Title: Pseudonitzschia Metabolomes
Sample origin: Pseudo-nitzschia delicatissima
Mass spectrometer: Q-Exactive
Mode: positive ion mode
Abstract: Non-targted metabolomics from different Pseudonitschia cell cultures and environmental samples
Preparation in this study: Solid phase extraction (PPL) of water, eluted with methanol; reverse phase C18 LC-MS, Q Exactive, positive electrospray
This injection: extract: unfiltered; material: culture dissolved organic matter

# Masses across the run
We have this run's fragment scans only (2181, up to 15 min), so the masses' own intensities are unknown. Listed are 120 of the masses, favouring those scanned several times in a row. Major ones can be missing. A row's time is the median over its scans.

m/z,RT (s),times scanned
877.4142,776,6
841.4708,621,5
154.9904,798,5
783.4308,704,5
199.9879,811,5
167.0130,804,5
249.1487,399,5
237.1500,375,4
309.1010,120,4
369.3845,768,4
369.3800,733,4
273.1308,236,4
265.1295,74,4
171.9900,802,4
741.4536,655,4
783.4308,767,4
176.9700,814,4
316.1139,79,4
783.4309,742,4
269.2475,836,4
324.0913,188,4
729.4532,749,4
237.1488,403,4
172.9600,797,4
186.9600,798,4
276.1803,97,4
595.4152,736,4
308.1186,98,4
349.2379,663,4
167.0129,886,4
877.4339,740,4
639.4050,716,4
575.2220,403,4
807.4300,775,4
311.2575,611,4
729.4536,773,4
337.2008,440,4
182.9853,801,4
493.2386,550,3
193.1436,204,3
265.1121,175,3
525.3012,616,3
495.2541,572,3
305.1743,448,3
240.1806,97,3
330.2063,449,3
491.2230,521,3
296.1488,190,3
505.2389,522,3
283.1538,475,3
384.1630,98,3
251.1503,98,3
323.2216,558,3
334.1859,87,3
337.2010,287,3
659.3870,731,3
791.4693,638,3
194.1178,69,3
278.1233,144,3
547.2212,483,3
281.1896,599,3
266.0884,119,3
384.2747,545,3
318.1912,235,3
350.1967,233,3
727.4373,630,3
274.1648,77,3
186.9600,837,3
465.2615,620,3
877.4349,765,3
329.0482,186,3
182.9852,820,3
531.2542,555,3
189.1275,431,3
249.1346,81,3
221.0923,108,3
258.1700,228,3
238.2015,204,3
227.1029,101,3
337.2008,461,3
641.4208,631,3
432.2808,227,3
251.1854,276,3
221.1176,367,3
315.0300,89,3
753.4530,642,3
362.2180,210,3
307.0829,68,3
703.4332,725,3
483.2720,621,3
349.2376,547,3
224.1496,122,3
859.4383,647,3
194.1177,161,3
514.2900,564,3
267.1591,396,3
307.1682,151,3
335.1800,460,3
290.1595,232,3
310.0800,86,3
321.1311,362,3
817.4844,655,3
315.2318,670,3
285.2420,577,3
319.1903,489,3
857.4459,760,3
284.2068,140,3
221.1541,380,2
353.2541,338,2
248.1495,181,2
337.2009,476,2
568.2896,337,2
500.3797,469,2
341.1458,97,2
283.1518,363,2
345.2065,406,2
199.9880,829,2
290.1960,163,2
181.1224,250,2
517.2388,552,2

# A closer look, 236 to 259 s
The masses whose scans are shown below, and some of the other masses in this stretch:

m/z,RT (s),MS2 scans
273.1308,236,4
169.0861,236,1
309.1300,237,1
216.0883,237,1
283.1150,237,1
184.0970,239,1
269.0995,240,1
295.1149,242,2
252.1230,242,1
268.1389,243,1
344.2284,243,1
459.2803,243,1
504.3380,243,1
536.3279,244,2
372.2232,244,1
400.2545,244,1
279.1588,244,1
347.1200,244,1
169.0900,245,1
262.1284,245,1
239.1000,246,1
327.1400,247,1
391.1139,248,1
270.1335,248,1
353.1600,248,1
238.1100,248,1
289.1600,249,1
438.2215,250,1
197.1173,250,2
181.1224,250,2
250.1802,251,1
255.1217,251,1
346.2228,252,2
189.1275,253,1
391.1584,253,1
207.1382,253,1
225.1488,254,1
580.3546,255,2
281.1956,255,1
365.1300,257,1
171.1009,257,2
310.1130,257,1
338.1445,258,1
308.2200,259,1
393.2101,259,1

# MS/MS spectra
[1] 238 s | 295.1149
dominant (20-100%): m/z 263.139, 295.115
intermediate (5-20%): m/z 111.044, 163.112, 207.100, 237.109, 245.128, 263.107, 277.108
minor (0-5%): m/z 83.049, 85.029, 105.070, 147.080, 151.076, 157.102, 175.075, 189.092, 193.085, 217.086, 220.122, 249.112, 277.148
Tentative composition C13H20NaO6+. A better scan would help confirm this. Estimated probability 0.81.
Peaks:
- 295.115 = C13H20NaO6+ precursor
- 237.109 = C11H18NaO4+ (loss of C2H2O2)
- 217.086 = C13H13O3+
- 207.100 = C10H16NaO3+ (loss of C3H4O3)
- 193.085 = C11H13O3+
- 189.092 = C12H13O2+
- 175.075 = C11H11O2+
- 163.112 = C11H15O+
- 157.102 = C12H13+
- 151.076 = C9H11O2+
- 147.080 = C10H11O+
- 111.044 = C6H7O2+
- 105.070 = C8H9+
- 85.029 = C4H5O2+
- 83.049 = C5H7O+

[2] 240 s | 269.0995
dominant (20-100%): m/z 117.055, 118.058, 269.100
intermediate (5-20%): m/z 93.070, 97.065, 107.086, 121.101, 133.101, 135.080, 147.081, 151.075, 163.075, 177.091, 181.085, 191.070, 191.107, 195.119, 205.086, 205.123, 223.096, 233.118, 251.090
Tentative composition C11H18NaO6+. The call may need more than this one scan. Estimated probability 0.54.
Peaks:
- 269.100 = C11H18NaO6+ precursor
- 251.090 = C11H16NaO5+ (loss of H2O)
- 191.070 = C11H11O3+
- 177.091 = C11H13O2+
- 163.075 = C10H11O2+
- 151.075 = C9H11O2+
- 147.081 = C10H11O+
- 135.080 = C9H11O+
- 133.101 = C10H13+
- 121.101 = C9H13+
- 117.055 = C5H9O3+
- 107.086 = C8H11+
- 97.065 = C6H9O+
- 93.070 = C7H9+

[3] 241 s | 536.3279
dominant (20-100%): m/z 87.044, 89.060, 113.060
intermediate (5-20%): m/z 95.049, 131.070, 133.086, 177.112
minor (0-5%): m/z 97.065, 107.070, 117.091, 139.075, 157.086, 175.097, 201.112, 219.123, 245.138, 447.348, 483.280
C22H50NO13+; most likely C22H46O13 as [M+NH4]+. No structure assigned. Estimated probability 0.84.
Peaks:
- 177.112 = C8H17O4+
- 175.097 = C8H15O4+
- 157.086 = C8H13O3+
- 133.086 = C6H13O3+
- 131.070 = C6H11O3+
- 113.060 = C6H9O2+
- 95.049 = C6H7O+
- 89.060 = C4H9O2+
- 87.044 = C4H7O2+

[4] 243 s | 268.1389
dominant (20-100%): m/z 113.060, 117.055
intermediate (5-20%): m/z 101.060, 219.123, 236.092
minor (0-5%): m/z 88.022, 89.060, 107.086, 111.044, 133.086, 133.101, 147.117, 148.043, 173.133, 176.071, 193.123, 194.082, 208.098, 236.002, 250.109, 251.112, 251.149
C10H22NO7+; most likely C10H18O7 as [M+NH4]+. No structure assigned. Estimated probability 0.89.
Peaks:
- 117.055 = C5H9O3+
- 113.060 = C6H9O2+
- 101.060 = C5H9O2+
- 89.060 = C4H9O2+

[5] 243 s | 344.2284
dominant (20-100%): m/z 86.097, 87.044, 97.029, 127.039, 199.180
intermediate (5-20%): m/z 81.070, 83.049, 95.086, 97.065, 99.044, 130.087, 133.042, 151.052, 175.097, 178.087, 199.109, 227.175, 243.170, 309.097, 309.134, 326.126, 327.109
Small ions: 130.087 C6H12NO2+, 127.039 C6H7O3+, 99.044 C5H7O2+, 97.065 C6H9O+, 97.029 C5H5O2+, 95.086 C7H11+, 87.044 C4H7O2+, 86.097 C5H12N+, 83.049 C5H7O+, 81.070 C6H9+. Commonly read as 86.097 (leucine or isoleucine immonium), though other structures fit. No formula scored well. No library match.

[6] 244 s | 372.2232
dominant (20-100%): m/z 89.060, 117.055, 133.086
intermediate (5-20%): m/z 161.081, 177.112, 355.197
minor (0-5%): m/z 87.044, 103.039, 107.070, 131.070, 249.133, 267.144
[M+NH4]+ of C15H30O9, probably COC(=O)COCCOCCOCCOCCOCCOCCO. Estimated probability 0.73.
Peaks:
- 355.197 = C15H31O9+ (loss of NH3)
- 177.112 = C8H17O4+ (piece *CCOCCOCCOCCO)
- 161.081 = C7H13O4+
- 133.086 = C6H13O3+ (piece *CCOCCOCCO)
- 117.055 = C5H9O3+
- 89.060 = C4H9O2+ (piece *CCOCCO)
Possible structures for C15H30O9 [M+NH4]+ (probability):
- COC(=O)COCCOCCOCCOCCOCCOCCO (0.73)
- O=C(O)CCOCCOCCOCCOCCOCCOCCO (0.05)
- something else (0.22)

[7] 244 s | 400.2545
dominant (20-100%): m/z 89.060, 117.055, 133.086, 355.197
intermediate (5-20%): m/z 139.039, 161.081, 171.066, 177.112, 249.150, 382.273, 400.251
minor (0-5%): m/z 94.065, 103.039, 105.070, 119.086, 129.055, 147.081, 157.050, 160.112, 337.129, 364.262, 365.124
Mass differences fit C2H7N to 355.197. Formula candidates: C17H38NO9+ 0.52. Under C17H38NO9+: assigned ions: 355.197 C15H31O9+, 177.112 C8H17O4+, 171.066 C8H11O4+, 161.081 C7H13O4+, 139.039 C7H7O3+, 133.086 C6H13O3+, 117.055 C5H9O3+, 89.060 C4H9O2+. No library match.

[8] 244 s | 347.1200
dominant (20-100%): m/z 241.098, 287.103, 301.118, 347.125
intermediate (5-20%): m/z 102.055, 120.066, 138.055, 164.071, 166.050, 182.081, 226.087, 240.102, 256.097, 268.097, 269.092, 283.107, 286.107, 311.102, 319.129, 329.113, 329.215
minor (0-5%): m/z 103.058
Probably not a sample metabolite as such: calcium adduct ion, CaC17H24N2OCl+. Estimated probability 0.52.

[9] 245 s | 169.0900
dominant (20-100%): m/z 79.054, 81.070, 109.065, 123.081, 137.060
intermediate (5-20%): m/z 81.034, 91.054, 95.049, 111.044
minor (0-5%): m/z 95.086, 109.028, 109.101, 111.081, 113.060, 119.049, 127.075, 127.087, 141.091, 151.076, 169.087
No formula scored well. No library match.

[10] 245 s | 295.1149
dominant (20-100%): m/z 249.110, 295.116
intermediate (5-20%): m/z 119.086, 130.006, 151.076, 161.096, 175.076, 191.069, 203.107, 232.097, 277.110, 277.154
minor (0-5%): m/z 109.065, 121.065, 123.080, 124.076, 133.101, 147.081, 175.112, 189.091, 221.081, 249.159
The ion is C13H20NaO6+. This ion alone may not settle the call. Estimated probability 0.90.
Peaks:
- 295.116 = C13H20NaO6+ precursor
- 249.110 = C12H18NaO4+ (loss of CH2O2)
- 221.081 = C12H13O4+
- 203.107 = C13H15O2+
- 191.069 = C9H12NaO3+
- 189.091 = C12H13O2+
- 175.112 = C12H15O+
- 175.076 = C11H11O2+
- 161.096 = C11H13O+
- 151.076 = C9H11O2+
- 147.081 = C10H11O+
- 133.101 = C10H13+
- 123.080 = C8H11O+
- 121.065 = C8H9O+
- 119.086 = C9H11+
- 109.065 = C7H9O+

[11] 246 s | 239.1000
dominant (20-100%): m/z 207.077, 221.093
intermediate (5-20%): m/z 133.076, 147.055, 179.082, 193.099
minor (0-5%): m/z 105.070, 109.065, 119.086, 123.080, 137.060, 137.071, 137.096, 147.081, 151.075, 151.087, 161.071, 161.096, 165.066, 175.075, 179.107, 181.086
C11H15N2O4+; most likely C11H14N2O4 as [M+H]+. No structure assigned. Estimated probability 0.81.
Peaks:
- 221.093 = C11H13N2O3+ (loss of H2O)
- 207.077 = C10H11N2O3+ (loss of CH4O)
- 179.082 = C9H11N2O2+ (loss of C2H4O2)
- 147.055 = C8H7N2O+ (loss of C3H8O3)
- 137.071 = C7H9N2O+
- 133.076 = C8H9N2+

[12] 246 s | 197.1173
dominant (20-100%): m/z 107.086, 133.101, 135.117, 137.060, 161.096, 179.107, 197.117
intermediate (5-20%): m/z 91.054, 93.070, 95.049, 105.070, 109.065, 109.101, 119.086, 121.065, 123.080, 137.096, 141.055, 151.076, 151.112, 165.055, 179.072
[M+H]+ of Loliolide (C11H16O3); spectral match. CC1(C)CC(O)CC2(C)OC(=O)C=C12.
Peaks:
- 197.117 = C11H17O3+ precursor
- 179.107 = C11H15O2+ (loss of H2O)
- 161.096 = C11H13O+ (loss of 2 H2O)
- 151.112 = C10H15O+ (loss of CH2O2)
- 151.076 = C9H11O2+ (loss of C2H6O)
- 137.096 = C9H13O+ (loss of C2H4O2)
- 137.060 = C8H9O2+ (loss of C3H8O)
- 135.117 = C10H15+ (loss of CH2O3)
- 133.101 = C10H13+ (loss of CH2O2 + H2O)
- 123.080 = C8H11O+ (loss of C3H6O2)
- 121.065 = C8H9O+ (loss of C3H8O2)
- 119.086 = C9H11+ (loss of C2H6O3)
- 109.101 = C8H13+ (loss of C3H4O3)
- 109.065 = C7H9O+ (loss of C4H8O2)
- 107.086 = C8H11+ (loss of C3H6O3)
- 105.070 = C8H9+ (loss of C3H8O3)
- 95.049 = C6H7O+
- 93.070 = C7H9+
- 91.054 = C7H7+

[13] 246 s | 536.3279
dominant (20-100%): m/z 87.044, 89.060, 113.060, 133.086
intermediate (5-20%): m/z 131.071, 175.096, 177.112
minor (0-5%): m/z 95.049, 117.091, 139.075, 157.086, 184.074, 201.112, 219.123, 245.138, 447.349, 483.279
C22H50NO13+; most likely C22H46O13 as [M+NH4]+. No structure assigned. Estimated probability 0.84. Class: Organooxygen compounds.
Peaks:
- 177.112 = C8H17O4+
- 175.096 = C8H15O4+
- 133.086 = C6H13O3+
- 131.071 = C6H11O3+
- 113.060 = C6H9O2+
- 95.049 = C6H7O+
- 89.060 = C4H9O2+
- 87.044 = C4H7O2+

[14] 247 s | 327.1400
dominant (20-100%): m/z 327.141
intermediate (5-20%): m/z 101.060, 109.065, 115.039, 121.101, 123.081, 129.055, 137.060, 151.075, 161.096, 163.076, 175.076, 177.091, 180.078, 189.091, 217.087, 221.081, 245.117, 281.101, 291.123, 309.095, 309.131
Mass differences fit H2O to 309.131. Formula candidates: C11H23N2O9+ 0.64. The first would be C11H22N2O9 as [M+H]+. Under C11H23N2O9+: peaks explained: 163.076 C10H11O2+, 151.075 C9H11O2+, 137.060 C8H9O2+, 129.055 C6H9O3+, 123.081 C8H11O+, 121.101 C9H13+, 115.039 C5H7O3+, 109.065 C7H9O+, 101.060 C5H9O2+. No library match.

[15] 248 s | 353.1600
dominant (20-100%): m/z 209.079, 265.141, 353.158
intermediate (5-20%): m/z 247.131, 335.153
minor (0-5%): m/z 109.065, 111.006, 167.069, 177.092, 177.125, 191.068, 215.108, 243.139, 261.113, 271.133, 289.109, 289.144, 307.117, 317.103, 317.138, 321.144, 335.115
The ion is C18H25O7+. A better scan would help confirm this.

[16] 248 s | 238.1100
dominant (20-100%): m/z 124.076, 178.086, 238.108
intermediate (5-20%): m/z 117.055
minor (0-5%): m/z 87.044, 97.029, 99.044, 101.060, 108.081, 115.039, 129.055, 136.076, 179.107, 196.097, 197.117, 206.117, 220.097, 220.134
C12H16NO4+; most likely C12H15NO4 as [M+H]+. No structure assigned. Estimated probability 0.80.
Peaks:
- 238.108 = C12H16NO4+ precursor
- 220.097 = C12H14NO3+ (loss of H2O)
- 178.086 = C10H12NO2+ (loss of C2H4O2)
- 129.055 = C6H9O3+
- 124.076 = C7H10NO+
- 117.055 = C5H9O3+
- 101.060 = C5H9O2+
- 99.044 = C5H7O2+
- 97.029 = C5H5O2+
- 87.044 = C4H7O2+

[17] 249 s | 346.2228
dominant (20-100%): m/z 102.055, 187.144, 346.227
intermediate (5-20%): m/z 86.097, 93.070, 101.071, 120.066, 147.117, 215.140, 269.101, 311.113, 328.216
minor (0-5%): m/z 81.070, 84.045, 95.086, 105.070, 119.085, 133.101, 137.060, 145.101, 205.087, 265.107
Small ions: 145.101 C11H13+, 137.060 C8H9O2+, 133.101 C10H13+, 120.066 C4H10NO3+, 119.085 C9H11+, 105.070 C8H9+, 102.055 C4H8NO2+, 101.071 C4H9N2O+, 95.086 C7H11+, 93.070 C7H9+, 86.097 C5H12N+, 84.045 C4H6NO+, 81.070 C6H9+. Commonly read as 86.097 (leucine or isoleucine immonium), though other structures fit. No formula scored well. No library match.

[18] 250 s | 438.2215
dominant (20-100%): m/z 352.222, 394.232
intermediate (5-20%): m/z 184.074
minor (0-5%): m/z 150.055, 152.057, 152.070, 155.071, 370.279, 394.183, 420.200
C19H33N3NaO7+; most likely C19H33N3O7 as [M+Na]+. No structure assigned. A better scan would help confirm this. Estimated probability 0.71.
Peaks:
- 394.232 = C18H33N3NaO5+ (loss of CO2)
- 352.222 = C16H31N3NaO4+ (loss of C3H2O3)

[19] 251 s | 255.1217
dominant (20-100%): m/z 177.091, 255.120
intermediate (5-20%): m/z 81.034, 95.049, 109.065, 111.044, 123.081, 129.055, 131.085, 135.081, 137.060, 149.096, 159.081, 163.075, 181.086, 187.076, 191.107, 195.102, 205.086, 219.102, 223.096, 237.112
Mass differences fit H2O to 237.112, CH4O to 223.096, C5H8O4 to 123.081, C6H10O4 to 109.065. Small ions: 149.096 C10H13O+, 135.081 C9H11O+, 131.085 C10H11+, 129.055 C6H9O3+, 123.081 C8H11O+, 111.044 C6H7O2+, 109.065 C7H9O+, 95.049 C6H7O+, 81.034 C5H5O+. No formula scored well. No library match. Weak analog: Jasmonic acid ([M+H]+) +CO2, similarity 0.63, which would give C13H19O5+.

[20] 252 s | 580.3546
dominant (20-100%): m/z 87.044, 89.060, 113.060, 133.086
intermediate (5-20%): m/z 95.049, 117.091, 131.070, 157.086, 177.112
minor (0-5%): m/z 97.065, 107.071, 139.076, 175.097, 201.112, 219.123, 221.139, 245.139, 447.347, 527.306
Tentative composition C24H54NO14+. Estimated probability 0.66.
Peaks:
- 177.112 = C8H17O4+
- 175.097 = C8H15O4+
- 157.086 = C8H13O3+
- 133.086 = C6H13O3+
- 131.070 = C6H11O3+
- 117.091 = C6H13O2+
- 113.060 = C6H9O2+
- 95.049 = C6H7O+
- 89.060 = C4H9O2+
- 87.044 = C4H7O2+
Possible structures for C24H50O14 [M+NH4]+ (probability):
- OCCOCCOCCOCCOCCOCCOCCOCCOCCOCCOCCOCCOO (0.20)
- OCCOCCOCCOCCOCCOCCOOCCOCCOCCOCCOCCOCCO (0.04)
- something else (0.76)

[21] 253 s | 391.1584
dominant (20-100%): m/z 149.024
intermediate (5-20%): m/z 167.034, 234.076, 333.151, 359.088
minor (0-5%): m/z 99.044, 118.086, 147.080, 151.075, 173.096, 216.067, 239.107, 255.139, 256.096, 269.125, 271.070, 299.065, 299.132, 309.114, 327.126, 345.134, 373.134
C15H28NaO10+; most likely C15H28O10 as [M+Na]+. No structure assigned. A better scan would help confirm this. Estimated probability 0.70.
Peaks:
- 167.034 = C8H7O4+
- 149.024 = C8H5O3+
Possible structures for C15H28O10 [M+Na]+ (probability):
- COC(=O)COCCOCCOCCOCCOCCOCC(=O)O (0.28)
- something else (0.72)

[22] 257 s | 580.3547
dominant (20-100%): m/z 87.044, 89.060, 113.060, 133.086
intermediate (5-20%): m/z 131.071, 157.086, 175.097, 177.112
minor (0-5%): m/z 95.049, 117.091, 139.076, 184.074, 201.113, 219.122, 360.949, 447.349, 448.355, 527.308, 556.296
Tentative composition C24H54NO14+. Estimated probability 0.66.
Peaks:
- 177.112 = C8H17O4+
- 175.097 = C8H15O4+
- 157.086 = C8H13O3+
- 133.086 = C6H13O3+
- 131.071 = C6H11O3+
- 113.060 = C6H9O2+
- 95.049 = C6H7O+
- 89.060 = C4H9O2+
- 87.044 = C4H7O2+
Possible structures for C24H50O14 [M+NH4]+ (probability):
- OCCOCCOCCOCCOCCOCCOCCOCCOCCOCCOCCOCCOO (0.20)
- OCCOCCOCCOCCOCCOCCOOCCOCCOCCOCCOCCOCCO (0.04)
- something else (0.76)

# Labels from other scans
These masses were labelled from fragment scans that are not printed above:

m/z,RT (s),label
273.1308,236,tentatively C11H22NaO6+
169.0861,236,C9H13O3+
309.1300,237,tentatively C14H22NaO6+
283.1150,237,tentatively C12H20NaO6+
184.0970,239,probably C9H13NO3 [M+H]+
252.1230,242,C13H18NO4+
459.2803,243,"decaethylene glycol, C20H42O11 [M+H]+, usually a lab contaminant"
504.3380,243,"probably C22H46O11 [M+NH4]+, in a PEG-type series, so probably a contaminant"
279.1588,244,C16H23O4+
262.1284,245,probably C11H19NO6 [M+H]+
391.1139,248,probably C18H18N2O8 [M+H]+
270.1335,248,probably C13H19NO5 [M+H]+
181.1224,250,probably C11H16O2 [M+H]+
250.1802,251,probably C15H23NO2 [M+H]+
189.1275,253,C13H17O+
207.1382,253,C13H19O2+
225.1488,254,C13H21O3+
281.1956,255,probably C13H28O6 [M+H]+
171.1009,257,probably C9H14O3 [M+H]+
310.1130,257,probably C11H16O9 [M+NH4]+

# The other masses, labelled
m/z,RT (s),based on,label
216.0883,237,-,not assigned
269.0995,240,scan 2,tentatively C11H18NaO6+
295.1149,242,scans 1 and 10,tentatively C13H20NaO6+
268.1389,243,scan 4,probably C10H18O7 [M+NH4]+
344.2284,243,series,"probably a PEG-type polymer or detergent, one of a series 44.026 Da apart in neutral mass"
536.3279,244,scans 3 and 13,"probably C22H46O13 [M+NH4]+, in a PEG-type series, so probably a contaminant"
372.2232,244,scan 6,"likely COC(=O)COCCOCCOCCOCCOCCOCCO, C15H30O9 [M+NH4]+, usually a lab contaminant"
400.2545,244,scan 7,not assigned
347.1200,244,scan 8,probably a calcium adduct ion
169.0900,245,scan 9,not assigned
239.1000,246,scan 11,probably C11H14N2O4 [M+H]+
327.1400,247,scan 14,not assigned
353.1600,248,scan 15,probably C18H25O7+
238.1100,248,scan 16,probably C12H15NO4 [M+H]+
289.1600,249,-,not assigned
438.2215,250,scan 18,probably C19H33N3O7 [M+Na]+
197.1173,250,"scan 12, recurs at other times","putatively Loliolide, C11H16O3 [M+H]+ (perhaps background, or a peak's tail)"
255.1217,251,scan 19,not assigned
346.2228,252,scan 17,not assigned
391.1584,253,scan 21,probably C15H28O10 [M+Na]+
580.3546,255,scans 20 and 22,"tentatively C24H54NO14+, in a PEG-type series, so probably a contaminant"
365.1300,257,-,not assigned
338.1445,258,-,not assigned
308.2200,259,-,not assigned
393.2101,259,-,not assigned